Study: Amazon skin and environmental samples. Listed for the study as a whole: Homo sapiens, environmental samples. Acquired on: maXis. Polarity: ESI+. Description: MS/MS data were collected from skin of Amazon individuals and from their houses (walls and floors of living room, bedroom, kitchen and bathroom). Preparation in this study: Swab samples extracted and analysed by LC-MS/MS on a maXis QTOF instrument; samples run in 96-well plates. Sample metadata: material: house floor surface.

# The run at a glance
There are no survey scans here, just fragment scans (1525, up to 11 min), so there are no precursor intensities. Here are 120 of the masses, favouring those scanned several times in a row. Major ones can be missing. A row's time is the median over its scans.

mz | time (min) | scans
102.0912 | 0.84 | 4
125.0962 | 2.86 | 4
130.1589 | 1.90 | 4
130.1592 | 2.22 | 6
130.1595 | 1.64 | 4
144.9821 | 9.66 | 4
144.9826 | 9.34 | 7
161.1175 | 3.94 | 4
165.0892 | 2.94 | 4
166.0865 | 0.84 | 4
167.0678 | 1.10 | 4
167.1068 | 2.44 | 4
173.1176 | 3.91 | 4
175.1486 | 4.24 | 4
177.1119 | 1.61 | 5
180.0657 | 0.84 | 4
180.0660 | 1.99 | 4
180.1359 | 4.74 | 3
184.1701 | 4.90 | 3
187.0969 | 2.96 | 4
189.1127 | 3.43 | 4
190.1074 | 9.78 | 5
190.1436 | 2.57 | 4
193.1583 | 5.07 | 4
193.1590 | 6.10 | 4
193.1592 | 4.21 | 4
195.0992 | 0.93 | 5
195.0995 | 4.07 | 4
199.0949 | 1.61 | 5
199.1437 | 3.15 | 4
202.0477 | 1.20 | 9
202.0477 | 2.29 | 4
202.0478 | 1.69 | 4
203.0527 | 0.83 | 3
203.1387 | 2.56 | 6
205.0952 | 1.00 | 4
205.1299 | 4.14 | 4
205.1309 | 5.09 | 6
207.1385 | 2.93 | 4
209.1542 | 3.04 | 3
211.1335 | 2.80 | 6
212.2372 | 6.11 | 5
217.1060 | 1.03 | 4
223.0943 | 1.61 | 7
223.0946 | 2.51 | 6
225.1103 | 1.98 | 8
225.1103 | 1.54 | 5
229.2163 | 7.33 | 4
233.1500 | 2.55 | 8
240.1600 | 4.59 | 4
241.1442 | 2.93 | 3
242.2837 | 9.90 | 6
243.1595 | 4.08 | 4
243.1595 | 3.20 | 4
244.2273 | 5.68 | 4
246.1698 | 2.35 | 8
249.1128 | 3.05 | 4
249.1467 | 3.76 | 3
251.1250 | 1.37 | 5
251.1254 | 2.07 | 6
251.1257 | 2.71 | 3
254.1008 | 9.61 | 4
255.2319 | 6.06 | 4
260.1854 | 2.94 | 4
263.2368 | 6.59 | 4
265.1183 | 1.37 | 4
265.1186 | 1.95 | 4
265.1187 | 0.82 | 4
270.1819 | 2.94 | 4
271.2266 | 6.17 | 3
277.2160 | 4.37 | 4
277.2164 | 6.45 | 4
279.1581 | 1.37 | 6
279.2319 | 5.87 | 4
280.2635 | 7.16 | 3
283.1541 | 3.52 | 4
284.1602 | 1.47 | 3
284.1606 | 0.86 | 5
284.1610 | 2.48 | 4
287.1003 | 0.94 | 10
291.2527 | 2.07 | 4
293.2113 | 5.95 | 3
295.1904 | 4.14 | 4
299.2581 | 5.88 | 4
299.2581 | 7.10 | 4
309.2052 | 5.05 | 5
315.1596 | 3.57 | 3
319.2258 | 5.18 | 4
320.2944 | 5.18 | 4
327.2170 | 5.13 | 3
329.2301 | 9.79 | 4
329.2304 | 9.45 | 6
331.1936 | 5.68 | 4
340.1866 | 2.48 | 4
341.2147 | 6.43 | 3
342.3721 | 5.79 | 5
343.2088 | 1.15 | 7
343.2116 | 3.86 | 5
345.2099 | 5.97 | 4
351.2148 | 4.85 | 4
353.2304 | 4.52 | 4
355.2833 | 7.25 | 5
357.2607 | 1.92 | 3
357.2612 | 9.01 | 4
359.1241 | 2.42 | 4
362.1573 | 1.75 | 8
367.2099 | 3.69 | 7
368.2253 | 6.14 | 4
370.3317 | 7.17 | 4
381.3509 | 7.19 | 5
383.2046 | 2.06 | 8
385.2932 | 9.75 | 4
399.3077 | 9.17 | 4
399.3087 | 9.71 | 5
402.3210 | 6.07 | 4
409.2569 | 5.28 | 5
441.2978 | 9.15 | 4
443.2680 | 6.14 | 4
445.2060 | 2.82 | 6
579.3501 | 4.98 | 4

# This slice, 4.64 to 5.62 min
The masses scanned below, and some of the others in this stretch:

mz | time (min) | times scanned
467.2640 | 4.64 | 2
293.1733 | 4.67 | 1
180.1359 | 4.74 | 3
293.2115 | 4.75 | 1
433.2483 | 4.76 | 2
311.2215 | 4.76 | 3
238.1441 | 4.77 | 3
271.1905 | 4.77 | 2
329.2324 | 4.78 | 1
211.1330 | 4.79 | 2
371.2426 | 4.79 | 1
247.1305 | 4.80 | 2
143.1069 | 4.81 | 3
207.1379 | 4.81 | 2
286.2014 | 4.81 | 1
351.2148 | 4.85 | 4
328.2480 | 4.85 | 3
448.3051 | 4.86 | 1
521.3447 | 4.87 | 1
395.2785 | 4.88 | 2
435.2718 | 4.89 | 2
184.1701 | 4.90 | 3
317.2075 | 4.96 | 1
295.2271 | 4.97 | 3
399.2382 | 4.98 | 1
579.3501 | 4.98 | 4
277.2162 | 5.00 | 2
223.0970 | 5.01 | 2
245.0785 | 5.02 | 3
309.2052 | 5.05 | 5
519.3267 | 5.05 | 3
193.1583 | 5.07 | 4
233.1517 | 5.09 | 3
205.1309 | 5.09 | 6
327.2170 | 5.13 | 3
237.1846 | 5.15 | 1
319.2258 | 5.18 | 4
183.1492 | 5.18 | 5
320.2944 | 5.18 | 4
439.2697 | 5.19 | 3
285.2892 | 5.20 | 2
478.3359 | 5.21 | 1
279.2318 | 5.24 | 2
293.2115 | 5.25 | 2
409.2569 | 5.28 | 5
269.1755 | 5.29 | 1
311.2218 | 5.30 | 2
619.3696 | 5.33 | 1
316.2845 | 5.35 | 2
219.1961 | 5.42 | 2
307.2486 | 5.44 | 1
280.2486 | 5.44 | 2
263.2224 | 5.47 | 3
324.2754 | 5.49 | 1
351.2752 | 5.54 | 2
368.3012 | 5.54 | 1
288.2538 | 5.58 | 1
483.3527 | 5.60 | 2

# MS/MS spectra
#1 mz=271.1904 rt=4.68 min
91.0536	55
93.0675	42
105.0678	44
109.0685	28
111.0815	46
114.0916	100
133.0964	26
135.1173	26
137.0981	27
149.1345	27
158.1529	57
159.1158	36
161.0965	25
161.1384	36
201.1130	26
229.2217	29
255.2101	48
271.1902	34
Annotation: Ion formula probably C15H27O4+. Some main peaks are unassigned, so the spectrum may be mixed.

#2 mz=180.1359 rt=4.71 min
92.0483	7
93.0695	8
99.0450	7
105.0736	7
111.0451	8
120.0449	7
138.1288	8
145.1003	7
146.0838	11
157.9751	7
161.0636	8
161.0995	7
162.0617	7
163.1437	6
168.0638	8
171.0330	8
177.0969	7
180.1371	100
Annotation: Ion formula probably C9H19NNaO+. This ion alone may not settle the call.

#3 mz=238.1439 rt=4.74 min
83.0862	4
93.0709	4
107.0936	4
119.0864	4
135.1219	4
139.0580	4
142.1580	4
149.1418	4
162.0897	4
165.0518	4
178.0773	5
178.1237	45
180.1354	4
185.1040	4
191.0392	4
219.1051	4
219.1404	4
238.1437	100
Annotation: C13H20NO3+; most likely C13H19NO3 as [M+H]+. No structure assigned.
Peak assignments:
  83.0862: C6H11+
  93.0709: C7H9+
  119.0864: C9H11+
  178.1237: C11H16NO+ loss of C2H4O2
  238.1437: C13H20NO3+ precursor

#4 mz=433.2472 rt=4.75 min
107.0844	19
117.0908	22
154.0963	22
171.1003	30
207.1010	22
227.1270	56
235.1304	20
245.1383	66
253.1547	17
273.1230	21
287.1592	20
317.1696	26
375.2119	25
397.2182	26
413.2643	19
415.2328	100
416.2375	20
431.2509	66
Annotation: Formula: undetermined. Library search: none.

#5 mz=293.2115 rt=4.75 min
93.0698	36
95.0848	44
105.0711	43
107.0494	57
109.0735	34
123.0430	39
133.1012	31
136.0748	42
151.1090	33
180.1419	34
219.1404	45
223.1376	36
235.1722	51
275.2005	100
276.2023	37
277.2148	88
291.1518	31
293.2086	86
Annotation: Precursor loses H2O to 275.2005. Formula candidates: C18H29O3+, score 0.91. If C18H29O3+: fragment formulas: 275.2005 C18H27O2+, 133.1012 C10H13+, 123.0430 C7H7O2+, 107.0494 C7H7O+, 95.0848 C7H11+, 93.0698 C7H9+. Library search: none.

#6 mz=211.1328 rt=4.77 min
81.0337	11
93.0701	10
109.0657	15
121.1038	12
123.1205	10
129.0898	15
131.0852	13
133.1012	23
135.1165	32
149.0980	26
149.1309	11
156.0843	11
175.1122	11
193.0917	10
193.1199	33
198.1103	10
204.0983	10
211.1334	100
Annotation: The ion is C12H19O3+.

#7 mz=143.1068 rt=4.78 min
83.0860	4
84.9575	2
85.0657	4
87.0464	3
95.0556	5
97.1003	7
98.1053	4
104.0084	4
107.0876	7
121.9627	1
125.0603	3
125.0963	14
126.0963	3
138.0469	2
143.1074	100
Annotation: C8H15O2+; most likely C8H14O2 as [M+H]+. No structure assigned.

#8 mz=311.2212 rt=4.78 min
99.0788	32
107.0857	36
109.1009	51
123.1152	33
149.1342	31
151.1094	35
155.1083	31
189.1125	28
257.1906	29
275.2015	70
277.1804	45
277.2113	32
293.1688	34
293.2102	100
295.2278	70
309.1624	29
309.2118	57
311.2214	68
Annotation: Ion formula probably C18H31O4+. Some main peaks are unassigned, so the spectrum may be mixed.

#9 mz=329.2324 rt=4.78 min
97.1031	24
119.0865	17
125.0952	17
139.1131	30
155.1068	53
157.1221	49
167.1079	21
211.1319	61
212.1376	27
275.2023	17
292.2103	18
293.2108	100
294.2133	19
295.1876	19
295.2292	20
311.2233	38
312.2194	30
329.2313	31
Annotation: C18H33O5+; most likely C18H32O5 as [M+H]+. No structure assigned.
Peak assignments:
  119.0865: C9H11+
  125.0952: C8H13O+
  155.1068: C9H15O2+
  157.1221: C9H17O2+
  211.1319: C12H19O3+
  275.2023: C18H27O2+ loss of 3 H2O
  293.2108: C18H29O3+ loss of 2 H2O
  311.2233: C18H31O4+ loss of H2O
  329.2313: C18H33O5+ precursor

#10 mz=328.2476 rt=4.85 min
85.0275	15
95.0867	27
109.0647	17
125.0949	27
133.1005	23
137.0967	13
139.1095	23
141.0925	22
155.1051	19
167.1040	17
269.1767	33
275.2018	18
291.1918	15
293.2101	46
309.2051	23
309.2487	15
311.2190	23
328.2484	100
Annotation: Ion formula probably C18H34NO4+. This scan alone may not settle the call.

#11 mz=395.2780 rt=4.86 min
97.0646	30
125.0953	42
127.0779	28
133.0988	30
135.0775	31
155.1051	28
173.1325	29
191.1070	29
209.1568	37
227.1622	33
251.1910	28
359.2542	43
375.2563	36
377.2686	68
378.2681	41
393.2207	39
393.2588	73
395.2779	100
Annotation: Ion formula probably C23H39O5+. This scan alone may not settle the call. Some main peaks are unassigned, so the spectrum may be mixed.

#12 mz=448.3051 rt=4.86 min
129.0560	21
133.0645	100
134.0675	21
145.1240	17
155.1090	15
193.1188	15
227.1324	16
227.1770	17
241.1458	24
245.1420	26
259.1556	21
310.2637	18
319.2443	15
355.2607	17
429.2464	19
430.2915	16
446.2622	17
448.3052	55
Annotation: Ion formula probably C26H42NO5+. The call may need more than this one scan.

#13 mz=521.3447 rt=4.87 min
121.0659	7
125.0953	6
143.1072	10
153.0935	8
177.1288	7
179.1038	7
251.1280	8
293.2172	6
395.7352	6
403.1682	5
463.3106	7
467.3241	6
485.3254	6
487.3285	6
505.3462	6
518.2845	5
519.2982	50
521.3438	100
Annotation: Fragments with one fitting formula: 143.1072 C8H15O2+, 121.0659 C8H9O+. Formula: undetermined. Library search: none.

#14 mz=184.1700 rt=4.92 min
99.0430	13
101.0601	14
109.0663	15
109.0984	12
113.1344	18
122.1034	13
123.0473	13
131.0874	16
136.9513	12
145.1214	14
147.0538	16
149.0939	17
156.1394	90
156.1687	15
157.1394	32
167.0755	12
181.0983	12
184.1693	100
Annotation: C11H22NO+; most likely C11H21NO as [M+H]+. No structure assigned.

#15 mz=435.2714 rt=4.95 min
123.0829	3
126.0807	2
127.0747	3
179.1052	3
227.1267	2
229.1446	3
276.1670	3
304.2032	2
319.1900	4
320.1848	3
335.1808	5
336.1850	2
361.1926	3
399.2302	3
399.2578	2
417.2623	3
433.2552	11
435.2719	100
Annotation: Precursor loses H2O to 417.2623. Formula candidates: C20H39N2O8+, score 0.36. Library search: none.

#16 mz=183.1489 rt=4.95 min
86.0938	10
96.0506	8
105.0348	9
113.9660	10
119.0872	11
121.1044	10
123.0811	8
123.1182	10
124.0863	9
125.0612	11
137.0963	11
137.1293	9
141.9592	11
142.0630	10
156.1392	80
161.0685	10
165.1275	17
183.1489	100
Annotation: Ion formula probably C10H19N2O+. This scan alone may not settle the call.

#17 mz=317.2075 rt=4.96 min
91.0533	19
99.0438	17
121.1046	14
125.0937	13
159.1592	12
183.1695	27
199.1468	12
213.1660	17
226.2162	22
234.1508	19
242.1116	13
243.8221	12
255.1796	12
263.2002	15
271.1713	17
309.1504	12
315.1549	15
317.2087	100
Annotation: Ion formula probably C18H30NaO3+. This ion alone may not settle the call. Some main peaks are unassigned, so the spectrum may be mixed.

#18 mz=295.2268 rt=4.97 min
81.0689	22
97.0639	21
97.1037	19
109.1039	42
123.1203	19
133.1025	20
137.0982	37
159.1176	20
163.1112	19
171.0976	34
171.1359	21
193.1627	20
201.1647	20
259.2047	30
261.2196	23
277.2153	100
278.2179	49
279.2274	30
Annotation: The ion is C18H31O3+. Some main peaks are unassigned, so the spectrum may be mixed.

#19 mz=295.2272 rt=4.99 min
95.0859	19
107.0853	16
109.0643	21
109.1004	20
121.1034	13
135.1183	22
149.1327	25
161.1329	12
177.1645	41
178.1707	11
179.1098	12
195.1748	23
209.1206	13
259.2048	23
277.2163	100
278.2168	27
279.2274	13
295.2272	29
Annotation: The ion is C18H31O3+.
Peak assignments:
  95.0859: C7H11+
  107.0853: C8H11+
  109.0643: C7H9O+
  109.1004: C8H13+
  149.1327: C11H17+
  161.1329: C12H17+
  177.1645: C13H21+
  195.1748: C13H23O+
  259.2048: C18H27O+ loss of 2 H2O
  277.2163: C18H29O2+ loss of H2O
  295.2272: C18H31O3+ precursor

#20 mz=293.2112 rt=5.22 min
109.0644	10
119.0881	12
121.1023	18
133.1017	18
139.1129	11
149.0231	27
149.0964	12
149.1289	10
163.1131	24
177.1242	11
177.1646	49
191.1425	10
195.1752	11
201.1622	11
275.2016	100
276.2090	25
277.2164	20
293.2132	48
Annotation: The ion is C18H29O3+.
Peak assignments:
  109.0644: C7H9O+
  133.1017: C10H13+
  149.0964: C10H13O+
  177.1646: C13H21+
  191.1425: C13H19O+
  195.1752: C13H23O+ loss of C5H6O2
  275.2016: C18H27O2+ loss of H2O
  276.2090: C18H28O2+•
  293.2132: C18H29O3+ precursor

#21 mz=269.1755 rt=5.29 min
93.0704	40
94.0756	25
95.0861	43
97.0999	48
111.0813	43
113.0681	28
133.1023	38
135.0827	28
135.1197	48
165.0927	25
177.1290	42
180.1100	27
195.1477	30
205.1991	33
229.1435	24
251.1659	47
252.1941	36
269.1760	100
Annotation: Ion formula probably C15H25O4+. This scan alone may not settle the call. Some main peaks are unassigned, so the spectrum may be mixed.

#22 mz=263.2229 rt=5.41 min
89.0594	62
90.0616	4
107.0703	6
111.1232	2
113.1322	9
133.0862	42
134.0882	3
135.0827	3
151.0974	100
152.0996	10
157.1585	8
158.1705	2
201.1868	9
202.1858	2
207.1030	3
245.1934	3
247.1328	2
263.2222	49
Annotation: C14H31O4+; most likely C14H30O4 as [M+H]+. No structure assigned. Likely class: Organooxygen compounds.
Ranked candidates for C14H30O4 [M+H]+:
  2-[2-(2-octoxyethoxy)ethoxy]ethanol, CCCCCCCCOCCOCCOCCO 50%
  2-[2-[2-(2-ethylhexoxy)ethoxy]ethoxy]ethanol, CCCCC(CC)COCCOCCOCCO 4%
  other 46%
Peak assignments:
  107.0703: C4H11O3+
  113.1322: C8H17+
  151.0974: C6H15O4+
  157.1585: C10H21O+
  263.2222: C14H31O4+ precursor

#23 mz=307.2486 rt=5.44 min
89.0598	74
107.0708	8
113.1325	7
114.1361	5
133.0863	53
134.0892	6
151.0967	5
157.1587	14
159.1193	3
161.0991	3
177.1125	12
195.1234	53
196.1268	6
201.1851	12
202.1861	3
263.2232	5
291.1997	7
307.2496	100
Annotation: The ion is C16H35O5+. Likely class: Organooxygen compounds.
Peak assignments:
  89.0598: C4H9O2+
  107.0708: C4H11O3+
  113.1325: C8H17+
  133.0863: C6H13O3+
  151.0967: C6H15O4+
  157.1587: C10H21O+
  177.1125: C8H17O4+
  195.1234: C8H19O5+
  201.1851: C12H25O2+
  263.2232: C14H31O4+ loss of C2H4O
  307.2496: C16H35O5+ precursor

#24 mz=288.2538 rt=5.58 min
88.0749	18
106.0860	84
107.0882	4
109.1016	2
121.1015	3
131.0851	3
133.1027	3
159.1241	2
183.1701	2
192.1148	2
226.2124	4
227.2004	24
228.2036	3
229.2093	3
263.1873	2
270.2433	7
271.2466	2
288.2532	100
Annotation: [M+H]+ of C16H33NO3: Lauryl diethanolamide, CCCCCCCCCCCC(=O)N(CCO)CCO, or an isomer much like it. Likely class: Fatty Acyls.
Ranked candidates for C16H33NO3 [M+H]+:
  Lauryl diethanolamide, CCCCCCCCCCCC(=O)N(CCO)CCO 15%
  other 85%
Peak assignments:
  88.0749: C4H10NO+
  106.0860: C4H12NO2+
  227.2004: C14H27O2+ loss of C2H7NO
  270.2433: C16H32NO2+ loss of H2O
  288.2532: C16H34NO3+ precursor

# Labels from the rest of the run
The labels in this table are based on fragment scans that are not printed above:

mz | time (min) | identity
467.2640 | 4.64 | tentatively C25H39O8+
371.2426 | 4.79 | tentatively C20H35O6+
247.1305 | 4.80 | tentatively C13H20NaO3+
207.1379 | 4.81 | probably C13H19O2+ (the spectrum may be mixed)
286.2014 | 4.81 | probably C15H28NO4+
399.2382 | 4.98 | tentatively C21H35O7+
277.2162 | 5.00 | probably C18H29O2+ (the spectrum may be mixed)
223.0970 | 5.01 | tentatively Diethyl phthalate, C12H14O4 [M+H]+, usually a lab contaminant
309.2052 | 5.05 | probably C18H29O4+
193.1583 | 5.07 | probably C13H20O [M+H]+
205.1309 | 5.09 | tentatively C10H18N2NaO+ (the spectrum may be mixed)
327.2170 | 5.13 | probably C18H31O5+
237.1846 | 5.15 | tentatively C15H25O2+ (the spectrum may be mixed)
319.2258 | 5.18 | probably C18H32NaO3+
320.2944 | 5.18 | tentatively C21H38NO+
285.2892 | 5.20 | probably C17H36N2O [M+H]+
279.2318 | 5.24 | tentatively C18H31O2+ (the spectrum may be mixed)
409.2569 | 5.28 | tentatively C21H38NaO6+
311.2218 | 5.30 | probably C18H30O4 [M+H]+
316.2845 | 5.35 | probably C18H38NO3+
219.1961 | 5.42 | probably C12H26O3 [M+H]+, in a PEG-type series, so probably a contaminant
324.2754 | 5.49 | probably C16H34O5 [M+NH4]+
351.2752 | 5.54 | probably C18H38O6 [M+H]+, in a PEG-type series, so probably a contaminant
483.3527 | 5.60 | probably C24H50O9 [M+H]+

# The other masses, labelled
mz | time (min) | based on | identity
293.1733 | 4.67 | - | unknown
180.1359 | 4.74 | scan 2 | tentatively C9H19NNaO+
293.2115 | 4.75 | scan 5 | unknown
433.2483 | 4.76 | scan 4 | unknown
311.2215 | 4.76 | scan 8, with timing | probably [M+H-H2O]+ of the molecule that gives 329.2324 (C18H32O5)
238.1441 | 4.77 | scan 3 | probably C13H19NO3 [M+H]+
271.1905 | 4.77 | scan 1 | tentatively C15H27O4+ (the spectrum may be mixed)
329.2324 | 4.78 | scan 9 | probably C18H32O5 [M+H]+
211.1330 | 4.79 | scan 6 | probably C12H19O3+
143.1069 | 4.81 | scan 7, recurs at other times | probably C8H14O2 [M+H]+ (perhaps background, or a peak's tail)
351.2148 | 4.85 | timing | probably [M+Na]+ of the molecule that gives 329.2324 (C18H32O5)
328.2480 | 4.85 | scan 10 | tentatively C18H34NO4+
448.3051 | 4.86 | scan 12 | tentatively C26H42NO5+
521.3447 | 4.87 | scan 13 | unknown
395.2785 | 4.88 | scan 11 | tentatively C23H39O5+ (the spectrum may be mixed)
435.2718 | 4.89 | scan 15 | unknown
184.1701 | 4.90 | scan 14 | probably C11H21NO [M+H]+
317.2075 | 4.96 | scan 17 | tentatively C18H30NaO3+ (the spectrum may be mixed)
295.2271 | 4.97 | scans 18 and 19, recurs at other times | probably C18H31O3+ (the spectrum may be mixed) (perhaps background, or a peak's tail)
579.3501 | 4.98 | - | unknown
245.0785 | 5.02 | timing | probably [M+Na]+ of the molecule that gives 223.0970 (tentatively Diethyl phthalate), usually a lab contaminant
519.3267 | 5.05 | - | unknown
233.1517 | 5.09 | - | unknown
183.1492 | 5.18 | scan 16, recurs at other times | tentatively C10H19N2O+ (perhaps background, or a peak's tail)
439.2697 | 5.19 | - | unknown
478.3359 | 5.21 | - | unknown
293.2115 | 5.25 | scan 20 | C18H29O3+
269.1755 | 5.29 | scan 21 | tentatively C15H25O4+ (the spectrum may be mixed)
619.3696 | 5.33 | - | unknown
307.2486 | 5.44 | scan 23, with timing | probably [M+H]+ of the molecule that gives 324.2754 (C16H34O5)
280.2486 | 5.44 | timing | probably [M+NH4]+ of the molecule that gives 263.2224 (C14H30O4), in a PEG-type series, so probably a contaminant
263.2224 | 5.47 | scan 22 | probably C14H30O4 [M+H]+, in a PEG-type series, so probably a contaminant
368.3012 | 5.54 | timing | probably [M+NH4]+ of the molecule that gives 351.2752 (C18H38O6), in a PEG-type series, so probably a contaminant
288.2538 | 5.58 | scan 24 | Lauryl diethanolamide or an isomer, C16H33NO3 [M+H]+, usually a lab contaminant

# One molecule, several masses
- At 4.78 min, 3 masses probably come from one molecule, C18H32O5: 329.2324 [M+H]+, 351.2148 [M+Na]+ and 311.2215 [M+H-H2O]+.
- At 5.01 min, 2 masses probably come from one molecule, tentatively Diethyl phthalate (C12H14O4), usually a lab contaminant: 223.0970 [M+H]+ and 245.0785 [M+Na]+.
- At 5.47 min, 2 masses probably come from one molecule, C14H30O4, in a PEG-type series, so probably a contaminant: 263.2224 [M+H]+ and 280.2486 [M+NH4]+.
- At 5.49 min, 2 masses probably come from one molecule, C16H34O5: 324.2754 [M+NH4]+ and 307.2486 [M+H]+.
- At 5.54 min, 2 masses probably come from one molecule, C18H38O6, in a PEG-type series, so probably a contaminant: 351.2752 [M+H]+ and 368.3012 [M+NH4]+.